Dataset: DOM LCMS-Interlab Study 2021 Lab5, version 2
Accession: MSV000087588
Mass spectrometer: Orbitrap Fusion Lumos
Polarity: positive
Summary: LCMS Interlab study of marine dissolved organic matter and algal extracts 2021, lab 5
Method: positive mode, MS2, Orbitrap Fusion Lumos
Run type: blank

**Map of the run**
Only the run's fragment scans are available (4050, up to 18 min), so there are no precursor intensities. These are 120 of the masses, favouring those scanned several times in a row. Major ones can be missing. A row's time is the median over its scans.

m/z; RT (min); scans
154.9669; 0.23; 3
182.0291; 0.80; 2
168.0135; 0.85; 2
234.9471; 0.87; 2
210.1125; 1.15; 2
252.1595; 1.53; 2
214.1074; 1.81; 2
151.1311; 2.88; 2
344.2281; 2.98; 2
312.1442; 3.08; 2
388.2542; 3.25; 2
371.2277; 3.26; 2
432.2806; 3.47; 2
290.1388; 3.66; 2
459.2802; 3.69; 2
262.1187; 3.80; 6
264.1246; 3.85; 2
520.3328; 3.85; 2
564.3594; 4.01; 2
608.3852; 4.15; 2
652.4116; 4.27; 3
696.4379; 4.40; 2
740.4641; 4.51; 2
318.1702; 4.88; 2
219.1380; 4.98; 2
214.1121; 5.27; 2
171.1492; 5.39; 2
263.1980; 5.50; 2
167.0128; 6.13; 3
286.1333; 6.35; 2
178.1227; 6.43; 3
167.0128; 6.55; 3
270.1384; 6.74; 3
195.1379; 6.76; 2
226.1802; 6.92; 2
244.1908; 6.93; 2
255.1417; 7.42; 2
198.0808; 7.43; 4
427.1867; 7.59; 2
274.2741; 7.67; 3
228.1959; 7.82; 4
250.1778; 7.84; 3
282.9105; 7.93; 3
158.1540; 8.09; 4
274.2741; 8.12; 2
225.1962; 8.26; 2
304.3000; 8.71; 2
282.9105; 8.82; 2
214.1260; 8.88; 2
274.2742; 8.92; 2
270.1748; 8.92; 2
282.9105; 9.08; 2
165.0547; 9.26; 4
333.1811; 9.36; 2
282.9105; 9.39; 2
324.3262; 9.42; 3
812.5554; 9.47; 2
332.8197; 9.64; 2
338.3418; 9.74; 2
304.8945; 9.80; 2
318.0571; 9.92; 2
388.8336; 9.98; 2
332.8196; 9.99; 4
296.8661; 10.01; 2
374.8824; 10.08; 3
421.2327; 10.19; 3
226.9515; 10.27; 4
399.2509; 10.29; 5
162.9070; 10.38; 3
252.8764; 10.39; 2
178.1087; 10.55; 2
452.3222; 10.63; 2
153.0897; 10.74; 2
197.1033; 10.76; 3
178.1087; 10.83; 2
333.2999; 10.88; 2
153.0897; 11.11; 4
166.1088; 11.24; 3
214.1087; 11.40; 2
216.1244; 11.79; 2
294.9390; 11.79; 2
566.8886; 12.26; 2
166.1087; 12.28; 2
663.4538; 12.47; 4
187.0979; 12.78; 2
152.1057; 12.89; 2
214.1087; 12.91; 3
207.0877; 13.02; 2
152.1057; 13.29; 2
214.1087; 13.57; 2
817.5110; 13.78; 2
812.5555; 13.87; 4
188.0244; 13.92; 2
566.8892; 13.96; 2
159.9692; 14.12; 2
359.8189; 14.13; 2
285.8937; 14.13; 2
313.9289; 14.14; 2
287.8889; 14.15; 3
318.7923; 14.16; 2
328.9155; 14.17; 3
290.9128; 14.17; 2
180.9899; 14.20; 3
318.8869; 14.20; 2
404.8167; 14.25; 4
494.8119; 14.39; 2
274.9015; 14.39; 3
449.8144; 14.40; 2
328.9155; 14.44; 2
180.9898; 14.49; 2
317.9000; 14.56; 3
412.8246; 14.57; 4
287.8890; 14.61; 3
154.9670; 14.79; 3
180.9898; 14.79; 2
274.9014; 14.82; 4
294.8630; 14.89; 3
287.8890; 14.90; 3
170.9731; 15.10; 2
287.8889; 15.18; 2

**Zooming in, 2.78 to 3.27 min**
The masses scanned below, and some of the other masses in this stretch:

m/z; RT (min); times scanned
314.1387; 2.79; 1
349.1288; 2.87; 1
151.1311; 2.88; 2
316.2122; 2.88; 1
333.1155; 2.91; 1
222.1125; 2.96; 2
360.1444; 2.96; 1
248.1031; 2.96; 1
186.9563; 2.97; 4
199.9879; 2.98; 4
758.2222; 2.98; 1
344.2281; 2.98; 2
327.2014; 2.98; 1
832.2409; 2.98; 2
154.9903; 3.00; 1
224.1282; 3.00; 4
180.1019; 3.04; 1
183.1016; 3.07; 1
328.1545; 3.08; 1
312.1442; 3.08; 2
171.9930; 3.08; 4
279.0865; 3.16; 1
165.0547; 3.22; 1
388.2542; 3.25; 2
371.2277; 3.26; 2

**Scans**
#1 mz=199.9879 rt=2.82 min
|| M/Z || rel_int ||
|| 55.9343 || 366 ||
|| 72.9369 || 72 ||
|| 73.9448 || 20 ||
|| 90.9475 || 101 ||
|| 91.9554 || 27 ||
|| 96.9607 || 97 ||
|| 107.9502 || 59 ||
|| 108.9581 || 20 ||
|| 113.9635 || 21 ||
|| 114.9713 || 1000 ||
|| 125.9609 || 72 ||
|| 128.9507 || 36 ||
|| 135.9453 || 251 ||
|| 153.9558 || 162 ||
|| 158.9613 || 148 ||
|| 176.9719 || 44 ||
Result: Likely inorganic or metal-containing ion. (p = 0.80)

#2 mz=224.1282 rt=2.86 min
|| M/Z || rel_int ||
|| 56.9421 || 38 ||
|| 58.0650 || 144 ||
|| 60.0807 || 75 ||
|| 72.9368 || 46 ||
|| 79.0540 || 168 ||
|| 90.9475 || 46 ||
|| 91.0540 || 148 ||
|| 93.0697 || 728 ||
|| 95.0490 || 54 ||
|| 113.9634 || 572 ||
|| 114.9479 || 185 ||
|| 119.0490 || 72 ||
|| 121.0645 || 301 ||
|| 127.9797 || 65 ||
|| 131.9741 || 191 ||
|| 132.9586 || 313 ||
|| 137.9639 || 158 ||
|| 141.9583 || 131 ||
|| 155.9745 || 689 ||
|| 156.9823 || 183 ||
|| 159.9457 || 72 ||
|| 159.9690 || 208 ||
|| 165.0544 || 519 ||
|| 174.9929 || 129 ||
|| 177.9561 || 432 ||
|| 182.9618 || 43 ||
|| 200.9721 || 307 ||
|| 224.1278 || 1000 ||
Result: The ion is C12H18NO3+. Some main peaks are unassigned, so the spectrum may be mixed.

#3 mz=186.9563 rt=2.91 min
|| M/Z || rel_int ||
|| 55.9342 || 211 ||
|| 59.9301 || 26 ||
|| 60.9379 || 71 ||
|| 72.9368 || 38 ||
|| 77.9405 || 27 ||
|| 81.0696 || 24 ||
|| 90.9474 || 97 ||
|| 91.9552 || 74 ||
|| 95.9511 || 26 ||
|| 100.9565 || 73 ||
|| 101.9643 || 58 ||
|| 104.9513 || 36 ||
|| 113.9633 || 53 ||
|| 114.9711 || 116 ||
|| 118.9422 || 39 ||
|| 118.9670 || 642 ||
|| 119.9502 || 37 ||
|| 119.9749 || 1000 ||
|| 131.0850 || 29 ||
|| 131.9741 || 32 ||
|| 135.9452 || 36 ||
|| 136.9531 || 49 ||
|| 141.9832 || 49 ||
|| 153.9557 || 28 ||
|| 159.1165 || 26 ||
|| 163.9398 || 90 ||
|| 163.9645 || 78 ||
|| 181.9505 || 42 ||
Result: Likely inorganic or metal-containing ion. (p = 0.80)

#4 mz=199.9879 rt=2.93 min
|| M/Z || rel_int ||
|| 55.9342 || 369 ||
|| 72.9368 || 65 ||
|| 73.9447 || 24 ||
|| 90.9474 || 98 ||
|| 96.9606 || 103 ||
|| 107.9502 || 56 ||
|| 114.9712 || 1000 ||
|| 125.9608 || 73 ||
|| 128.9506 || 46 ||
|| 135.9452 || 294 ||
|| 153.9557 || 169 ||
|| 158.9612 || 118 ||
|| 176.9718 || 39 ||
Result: Likely inorganic or metal-containing ion. (p = 0.80)

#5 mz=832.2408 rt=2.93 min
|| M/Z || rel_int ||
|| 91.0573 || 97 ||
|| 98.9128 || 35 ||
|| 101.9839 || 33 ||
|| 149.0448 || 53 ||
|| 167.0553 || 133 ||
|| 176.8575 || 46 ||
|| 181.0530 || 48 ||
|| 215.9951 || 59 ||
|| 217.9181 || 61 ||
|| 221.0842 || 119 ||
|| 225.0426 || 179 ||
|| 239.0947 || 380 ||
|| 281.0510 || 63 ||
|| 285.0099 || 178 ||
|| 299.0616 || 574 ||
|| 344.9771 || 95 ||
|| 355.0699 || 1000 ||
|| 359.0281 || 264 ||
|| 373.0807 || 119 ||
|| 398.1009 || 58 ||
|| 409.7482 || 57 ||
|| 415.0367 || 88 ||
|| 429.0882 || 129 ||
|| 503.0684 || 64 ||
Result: Likely siloxane background ion. (p = 0.95)

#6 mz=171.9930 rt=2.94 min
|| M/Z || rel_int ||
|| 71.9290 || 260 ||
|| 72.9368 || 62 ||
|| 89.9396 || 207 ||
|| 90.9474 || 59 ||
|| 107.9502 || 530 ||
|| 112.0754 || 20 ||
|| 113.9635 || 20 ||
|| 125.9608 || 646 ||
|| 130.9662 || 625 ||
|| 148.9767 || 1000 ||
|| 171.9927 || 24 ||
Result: Likely inorganic or metal-containing ion. (p = 0.80)

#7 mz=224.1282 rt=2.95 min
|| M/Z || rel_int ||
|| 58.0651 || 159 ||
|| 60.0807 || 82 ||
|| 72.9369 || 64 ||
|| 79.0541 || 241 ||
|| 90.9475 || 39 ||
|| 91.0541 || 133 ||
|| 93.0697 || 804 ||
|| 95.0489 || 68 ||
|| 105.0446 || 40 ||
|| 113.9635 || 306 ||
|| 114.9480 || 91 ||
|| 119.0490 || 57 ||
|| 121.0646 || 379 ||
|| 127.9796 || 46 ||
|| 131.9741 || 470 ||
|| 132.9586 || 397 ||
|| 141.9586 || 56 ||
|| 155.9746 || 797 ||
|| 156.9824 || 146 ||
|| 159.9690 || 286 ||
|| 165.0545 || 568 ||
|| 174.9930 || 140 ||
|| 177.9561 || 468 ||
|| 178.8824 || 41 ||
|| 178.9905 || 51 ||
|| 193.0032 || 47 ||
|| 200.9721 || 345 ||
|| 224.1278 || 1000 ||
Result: The ion is C12H18NO3+. Some main peaks are unassigned, so the spectrum may be mixed.

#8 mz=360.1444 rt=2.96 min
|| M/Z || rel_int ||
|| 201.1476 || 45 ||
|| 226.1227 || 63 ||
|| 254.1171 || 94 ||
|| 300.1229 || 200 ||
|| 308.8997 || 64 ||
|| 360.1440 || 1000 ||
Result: Best ion formula, uncertain: C19H22NO6+. (p = 0.51).
Annotated peaks:
360.1440: precursor
300.1229: C17H18NO4+ (C2H4O2 lost)
254.1171: C16H16NO2+
226.1227: C15H16NO+

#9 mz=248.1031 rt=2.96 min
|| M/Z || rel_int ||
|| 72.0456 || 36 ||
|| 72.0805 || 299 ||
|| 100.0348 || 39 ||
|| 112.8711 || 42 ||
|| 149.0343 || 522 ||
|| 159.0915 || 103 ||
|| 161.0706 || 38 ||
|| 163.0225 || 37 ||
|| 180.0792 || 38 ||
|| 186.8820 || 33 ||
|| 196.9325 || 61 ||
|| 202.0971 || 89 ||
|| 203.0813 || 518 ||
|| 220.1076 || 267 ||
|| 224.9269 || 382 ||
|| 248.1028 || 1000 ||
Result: Likely formula C12H13N3O3 ([M+H]+, ion C12H14N3O3+). (p = 0.71).
Annotated peaks:
248.1028: precursor
220.1076: C11H14N3O2+ (CO lost)
203.0813: C11H11N2O2+ (CH3NO lost)
202.0971: C11H12N3O+ (CH2O2 lost)
161.0706: C9H9N2O+ (C3H5NO2 lost)
159.0915: C10H11N2+ (C2H3NO3 lost)
149.0343: C7H5N2O2+ (C5H9NO lost)
72.0805: C4H10N+

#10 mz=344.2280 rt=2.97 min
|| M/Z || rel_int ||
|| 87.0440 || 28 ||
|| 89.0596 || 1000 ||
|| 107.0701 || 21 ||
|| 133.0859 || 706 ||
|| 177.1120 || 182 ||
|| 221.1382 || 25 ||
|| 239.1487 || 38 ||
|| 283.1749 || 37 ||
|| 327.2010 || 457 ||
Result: C14H30O8, seen as [M+NH4]+; assigned to heptaethylene glycol, OCCOCCOCCOCCOCCOCCOCCO. (p = 0.96). Class: Organooxygen compounds.
Chance of each structure for C14H30O8 [M+NH4]+:
heptaethylene glycol, OCCOCCOCCOCCOCCOCCOCCO, p=0.96
none of these, p=0.04
Annotated peaks:
327.2010: C14H31O8+ (NH3 lost)
177.1120: C8H17O4+ from *CCOCCOCCOCCO
133.0859: C6H13O3+ from *CCOCCOCCO
89.0596: C4H9O2+ from *CCOCCO

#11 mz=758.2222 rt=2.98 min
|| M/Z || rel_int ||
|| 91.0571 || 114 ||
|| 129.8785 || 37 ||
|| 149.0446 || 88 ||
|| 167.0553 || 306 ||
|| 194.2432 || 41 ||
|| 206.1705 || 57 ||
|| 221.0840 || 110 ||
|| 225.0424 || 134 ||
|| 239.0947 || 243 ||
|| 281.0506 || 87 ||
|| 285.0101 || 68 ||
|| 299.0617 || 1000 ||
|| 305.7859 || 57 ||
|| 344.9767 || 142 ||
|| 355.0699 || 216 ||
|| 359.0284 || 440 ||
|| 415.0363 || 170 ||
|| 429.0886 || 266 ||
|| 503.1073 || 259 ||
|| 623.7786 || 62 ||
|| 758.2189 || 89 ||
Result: Likely siloxane background ion. (p = 0.95)

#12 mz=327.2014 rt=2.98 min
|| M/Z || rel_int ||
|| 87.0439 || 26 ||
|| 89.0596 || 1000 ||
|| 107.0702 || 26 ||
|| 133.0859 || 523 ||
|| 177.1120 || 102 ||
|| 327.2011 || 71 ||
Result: Elutes with scan 10, and the two masses fit one molecule, C14H30O8, as [M+NH4]+ there and [M+H]+ here. That would make the ion C14H31O8+.
Annotated peaks:
327.2011: precursor
177.1120: C8H17O4+
133.0859: C6H13O3+
89.0596: C4H9O2+

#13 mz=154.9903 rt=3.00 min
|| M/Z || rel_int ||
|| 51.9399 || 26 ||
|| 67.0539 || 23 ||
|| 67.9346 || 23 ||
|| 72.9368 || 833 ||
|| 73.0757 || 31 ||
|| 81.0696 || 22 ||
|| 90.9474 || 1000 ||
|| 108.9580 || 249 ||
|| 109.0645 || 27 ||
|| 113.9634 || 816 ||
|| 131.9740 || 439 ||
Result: Likely inorganic or metal-containing ion. (p = 0.80)

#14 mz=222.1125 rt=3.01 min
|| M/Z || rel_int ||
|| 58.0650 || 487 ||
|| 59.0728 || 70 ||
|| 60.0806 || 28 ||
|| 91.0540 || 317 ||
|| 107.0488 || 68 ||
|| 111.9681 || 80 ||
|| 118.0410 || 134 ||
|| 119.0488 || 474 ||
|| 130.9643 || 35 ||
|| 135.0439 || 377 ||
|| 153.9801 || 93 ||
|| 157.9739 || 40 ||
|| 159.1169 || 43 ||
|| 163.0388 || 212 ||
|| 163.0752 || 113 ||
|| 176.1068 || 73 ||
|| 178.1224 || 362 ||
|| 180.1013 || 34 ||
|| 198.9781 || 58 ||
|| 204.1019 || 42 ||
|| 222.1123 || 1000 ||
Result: The ion is C12H16NO3+. (p = 1.00).
Annotated peaks:
222.1123: precursor
204.1019: C12H14NO2+ (H2O lost)
180.1013: C10H14NO2+ (C2H2O lost)
178.1224: C11H16NO+ (CO2 lost)
176.1068: C11H14NO+ (CH2O2 lost)
163.0752: C10H11O2+ (C2H5NO lost)
163.0388: C9H7O3+ (C3H9N lost)
135.0439: C8H7O2+ (C4H9NO lost)
119.0488: C8H7O+
118.0410: C8H6O+•
107.0488: C7H7O+
91.0540: C7H7+
60.0806: C3H10N+
58.0650: C3H8N+

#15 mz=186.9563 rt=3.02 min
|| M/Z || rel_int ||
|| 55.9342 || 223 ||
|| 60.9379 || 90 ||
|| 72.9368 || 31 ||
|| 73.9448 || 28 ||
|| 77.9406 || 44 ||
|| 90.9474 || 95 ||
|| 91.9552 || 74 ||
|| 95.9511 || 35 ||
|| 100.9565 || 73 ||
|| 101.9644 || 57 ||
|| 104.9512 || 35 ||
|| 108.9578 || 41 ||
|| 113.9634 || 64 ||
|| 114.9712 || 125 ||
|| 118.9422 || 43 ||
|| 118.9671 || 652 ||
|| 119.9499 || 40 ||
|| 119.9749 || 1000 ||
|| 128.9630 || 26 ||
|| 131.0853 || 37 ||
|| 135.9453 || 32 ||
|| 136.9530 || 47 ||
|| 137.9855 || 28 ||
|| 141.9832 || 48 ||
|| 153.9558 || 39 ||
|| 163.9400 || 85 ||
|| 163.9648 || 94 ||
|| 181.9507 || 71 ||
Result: Likely inorganic or metal-containing ion. (p = 0.80)

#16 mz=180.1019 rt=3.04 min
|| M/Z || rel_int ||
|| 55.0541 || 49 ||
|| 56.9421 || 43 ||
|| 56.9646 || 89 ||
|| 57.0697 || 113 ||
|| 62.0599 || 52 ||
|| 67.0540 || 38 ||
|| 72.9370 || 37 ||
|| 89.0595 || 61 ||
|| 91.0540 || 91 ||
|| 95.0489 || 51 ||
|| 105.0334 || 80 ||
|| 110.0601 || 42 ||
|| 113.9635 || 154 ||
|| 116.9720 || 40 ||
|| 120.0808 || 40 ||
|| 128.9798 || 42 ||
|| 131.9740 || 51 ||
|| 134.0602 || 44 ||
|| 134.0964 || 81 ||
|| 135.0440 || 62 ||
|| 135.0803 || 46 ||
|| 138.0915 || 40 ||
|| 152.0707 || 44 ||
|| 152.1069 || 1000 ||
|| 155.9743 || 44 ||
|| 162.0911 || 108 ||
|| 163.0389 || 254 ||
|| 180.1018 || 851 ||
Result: Likely formula C10H13NO2 ([M+H]+, ion C10H14NO2+). (p = 0.78).
Annotated peaks:
180.1018: precursor
162.0911: C10H12NO+ (H2O lost)
152.1069: C9H14NO+ (CO lost)
152.0707: C8H10NO2+ (C2H4 lost)
138.0915: C8H12NO+ (C2H2O lost)
135.0803: C9H11O+ (CH3NO lost)
135.0440: C8H7O2+ (C2H7N lost)
134.0964: C9H12N+ (CH2O2 lost)
134.0602: C8H8NO+ (C2H6O lost)
120.0808: C8H10N+ (C2H4O2 lost)
110.0601: C6H8NO+ (C4H6O lost)
105.0334: C7H5O+ (C3H9NO lost)
95.0489: C6H7O+ (C4H7NO lost)
91.0540: C7H7+ (C3H7NO2 lost)
62.0599: C2H8NO+
57.0697: C4H9+
55.0541: C4H7+

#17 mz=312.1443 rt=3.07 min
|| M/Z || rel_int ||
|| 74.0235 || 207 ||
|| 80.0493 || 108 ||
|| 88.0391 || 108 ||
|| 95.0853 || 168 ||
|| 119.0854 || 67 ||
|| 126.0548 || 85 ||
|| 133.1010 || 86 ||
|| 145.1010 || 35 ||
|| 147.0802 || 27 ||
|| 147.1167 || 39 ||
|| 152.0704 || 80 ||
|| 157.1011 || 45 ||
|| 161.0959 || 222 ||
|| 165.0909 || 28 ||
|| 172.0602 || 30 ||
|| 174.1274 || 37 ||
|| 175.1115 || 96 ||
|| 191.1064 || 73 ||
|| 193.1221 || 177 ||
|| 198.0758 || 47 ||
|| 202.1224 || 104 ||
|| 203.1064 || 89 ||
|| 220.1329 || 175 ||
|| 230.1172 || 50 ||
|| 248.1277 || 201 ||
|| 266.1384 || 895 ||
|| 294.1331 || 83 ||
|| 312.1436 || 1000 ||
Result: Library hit: 3-Pyrrolidineacetic acid, 2-carboxy-4-[(1Z,3E,5R)-5-carboxy-1-methyl-1,3-hexadien-1-yl]-, (2S,3S,4S)-; C15H21NO6; [M+H]+; C(=O)(O)C1NCC(C(C)=CC=CC(C)C(=O)O)C1CC(=O)O. Isomers are not excluded.
Annotated peaks:
312.1436: precursor
294.1331: C15H20NO5+ (H2O lost)
266.1384: C14H20NO4+ (CH2O2 lost)
248.1277: C14H18NO3+ (CH2O2 + H2O lost)
230.1172: C14H16NO2+
220.1329: C13H18NO2+ (C2H4O4 lost)
203.1064: C13H15O2+
202.1224: C13H16NO+
198.0758: C9H12NO4+
193.1221: C12H17O2+
191.1064: C12H15O2+
175.1115: C12H15O+
174.1274: C12H16N+
172.0602: C7H10NO4+ from *C1CNC(C(=O)O)C1CC(=O)O
165.0909: C10H13O2+
161.0959: C11H13O+
157.1011: C12H13+
152.0704: C8H10NO2+
147.1167: C11H15+
147.0802: C10H11O+
145.1010: C11H13+
133.1010: C10H13+
126.0548: C6H8NO2+
119.0854: C9H11+
95.0853: C7H11+
88.0391: C3H6NO2+
80.0493: C5H6N+

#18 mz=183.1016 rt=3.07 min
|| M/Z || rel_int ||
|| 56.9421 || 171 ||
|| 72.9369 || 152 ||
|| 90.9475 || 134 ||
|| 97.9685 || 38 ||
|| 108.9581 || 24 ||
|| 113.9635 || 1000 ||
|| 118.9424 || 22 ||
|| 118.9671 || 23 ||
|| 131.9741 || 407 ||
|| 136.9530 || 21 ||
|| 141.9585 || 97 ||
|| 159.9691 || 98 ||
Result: Likely inorganic or metal-containing ion. (p = 0.80)

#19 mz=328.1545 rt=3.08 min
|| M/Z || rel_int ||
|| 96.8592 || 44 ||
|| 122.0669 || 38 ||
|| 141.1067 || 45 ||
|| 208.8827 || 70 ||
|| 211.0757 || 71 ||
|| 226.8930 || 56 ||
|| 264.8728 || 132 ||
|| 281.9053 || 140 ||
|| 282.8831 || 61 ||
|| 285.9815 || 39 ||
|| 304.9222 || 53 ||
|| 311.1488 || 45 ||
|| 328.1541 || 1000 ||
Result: The ion is C19H22NO4+. This scan alone may not settle the call.

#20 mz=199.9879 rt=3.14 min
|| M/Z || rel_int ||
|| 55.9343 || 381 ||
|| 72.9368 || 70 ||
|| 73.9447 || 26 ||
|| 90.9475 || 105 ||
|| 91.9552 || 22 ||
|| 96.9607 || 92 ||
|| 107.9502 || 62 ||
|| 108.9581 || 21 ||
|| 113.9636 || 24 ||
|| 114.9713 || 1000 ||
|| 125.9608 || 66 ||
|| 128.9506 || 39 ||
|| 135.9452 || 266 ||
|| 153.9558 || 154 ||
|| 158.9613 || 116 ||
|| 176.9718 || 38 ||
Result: Likely inorganic or metal-containing ion. (p = 0.80)

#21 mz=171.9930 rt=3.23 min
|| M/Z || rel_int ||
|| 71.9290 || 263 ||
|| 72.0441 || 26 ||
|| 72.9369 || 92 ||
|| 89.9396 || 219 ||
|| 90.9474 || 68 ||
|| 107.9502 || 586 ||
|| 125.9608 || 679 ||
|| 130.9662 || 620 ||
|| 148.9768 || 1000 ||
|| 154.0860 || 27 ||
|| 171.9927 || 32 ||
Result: Likely inorganic or metal-containing ion. (p = 0.80)

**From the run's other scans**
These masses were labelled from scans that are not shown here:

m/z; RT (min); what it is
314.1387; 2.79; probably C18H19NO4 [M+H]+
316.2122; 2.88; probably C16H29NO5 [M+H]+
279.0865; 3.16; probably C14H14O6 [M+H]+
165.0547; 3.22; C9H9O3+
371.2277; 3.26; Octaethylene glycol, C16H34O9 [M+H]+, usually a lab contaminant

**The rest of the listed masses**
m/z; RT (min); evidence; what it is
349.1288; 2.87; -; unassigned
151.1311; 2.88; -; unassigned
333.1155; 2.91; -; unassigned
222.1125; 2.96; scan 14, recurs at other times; C12H16NO3+ (perhaps background, or a peak's tail)
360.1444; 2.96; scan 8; tentatively C19H22NO6+
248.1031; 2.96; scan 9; probably C12H13N3O3 [M+H]+
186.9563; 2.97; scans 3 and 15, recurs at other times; probably an inorganic or metal-containing ion (perhaps background, or a peak's tail)
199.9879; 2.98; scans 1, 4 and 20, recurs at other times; probably an inorganic or metal-containing ion (perhaps background, or a peak's tail)
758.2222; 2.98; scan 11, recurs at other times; probably a siloxane background ion (perhaps background, or a peak's tail)
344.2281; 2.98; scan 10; heptaethylene glycol, C14H30O8 [M+NH4]+, usually a lab contaminant
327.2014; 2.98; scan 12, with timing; probably [M+H]+ of the molecule that gives 344.2281 (heptaethylene glycol), usually a lab contaminant
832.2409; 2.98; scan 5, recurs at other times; probably a siloxane background ion (perhaps background, or a peak's tail)
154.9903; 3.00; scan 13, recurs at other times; probably an inorganic or metal-containing ion (perhaps background, or a peak's tail)
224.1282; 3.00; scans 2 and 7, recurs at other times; probably C12H18NO3+ (the spectrum may be mixed) (perhaps background, or a peak's tail)
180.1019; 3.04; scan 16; probably C10H13NO2 [M+H]+
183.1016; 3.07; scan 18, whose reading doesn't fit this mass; unassigned
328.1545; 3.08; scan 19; probably C19H22NO4+
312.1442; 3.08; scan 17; putatively 3-Pyrrolidineacetic acid, 2-carboxy-4-[(1Z,3E,5R)-5-carboxy-1-methyl-1,3-hexadien-1-yl]-, (2S,3S,4S)-, C15H21NO6 [M+H]+
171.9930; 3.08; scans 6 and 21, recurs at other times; probably an inorganic or metal-containing ion (perhaps background, or a peak's tail)
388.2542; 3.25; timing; probably [M+NH4]+ of the molecule that gives 371.2277 (Octaethylene glycol), usually a lab contaminant

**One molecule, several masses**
- At 2.98 min, 2 masses probably come from one molecule, heptaethylene glycol (C14H30O8), usually a lab contaminant: 344.2281 [M+NH4]+ and 327.2014 [M+H]+.
- At 3.26 min, 2 masses probably come from one molecule, Octaethylene glycol (C16H34O9), usually a lab contaminant: 371.2277 [M+H]+ and 388.2542 [M+NH4]+.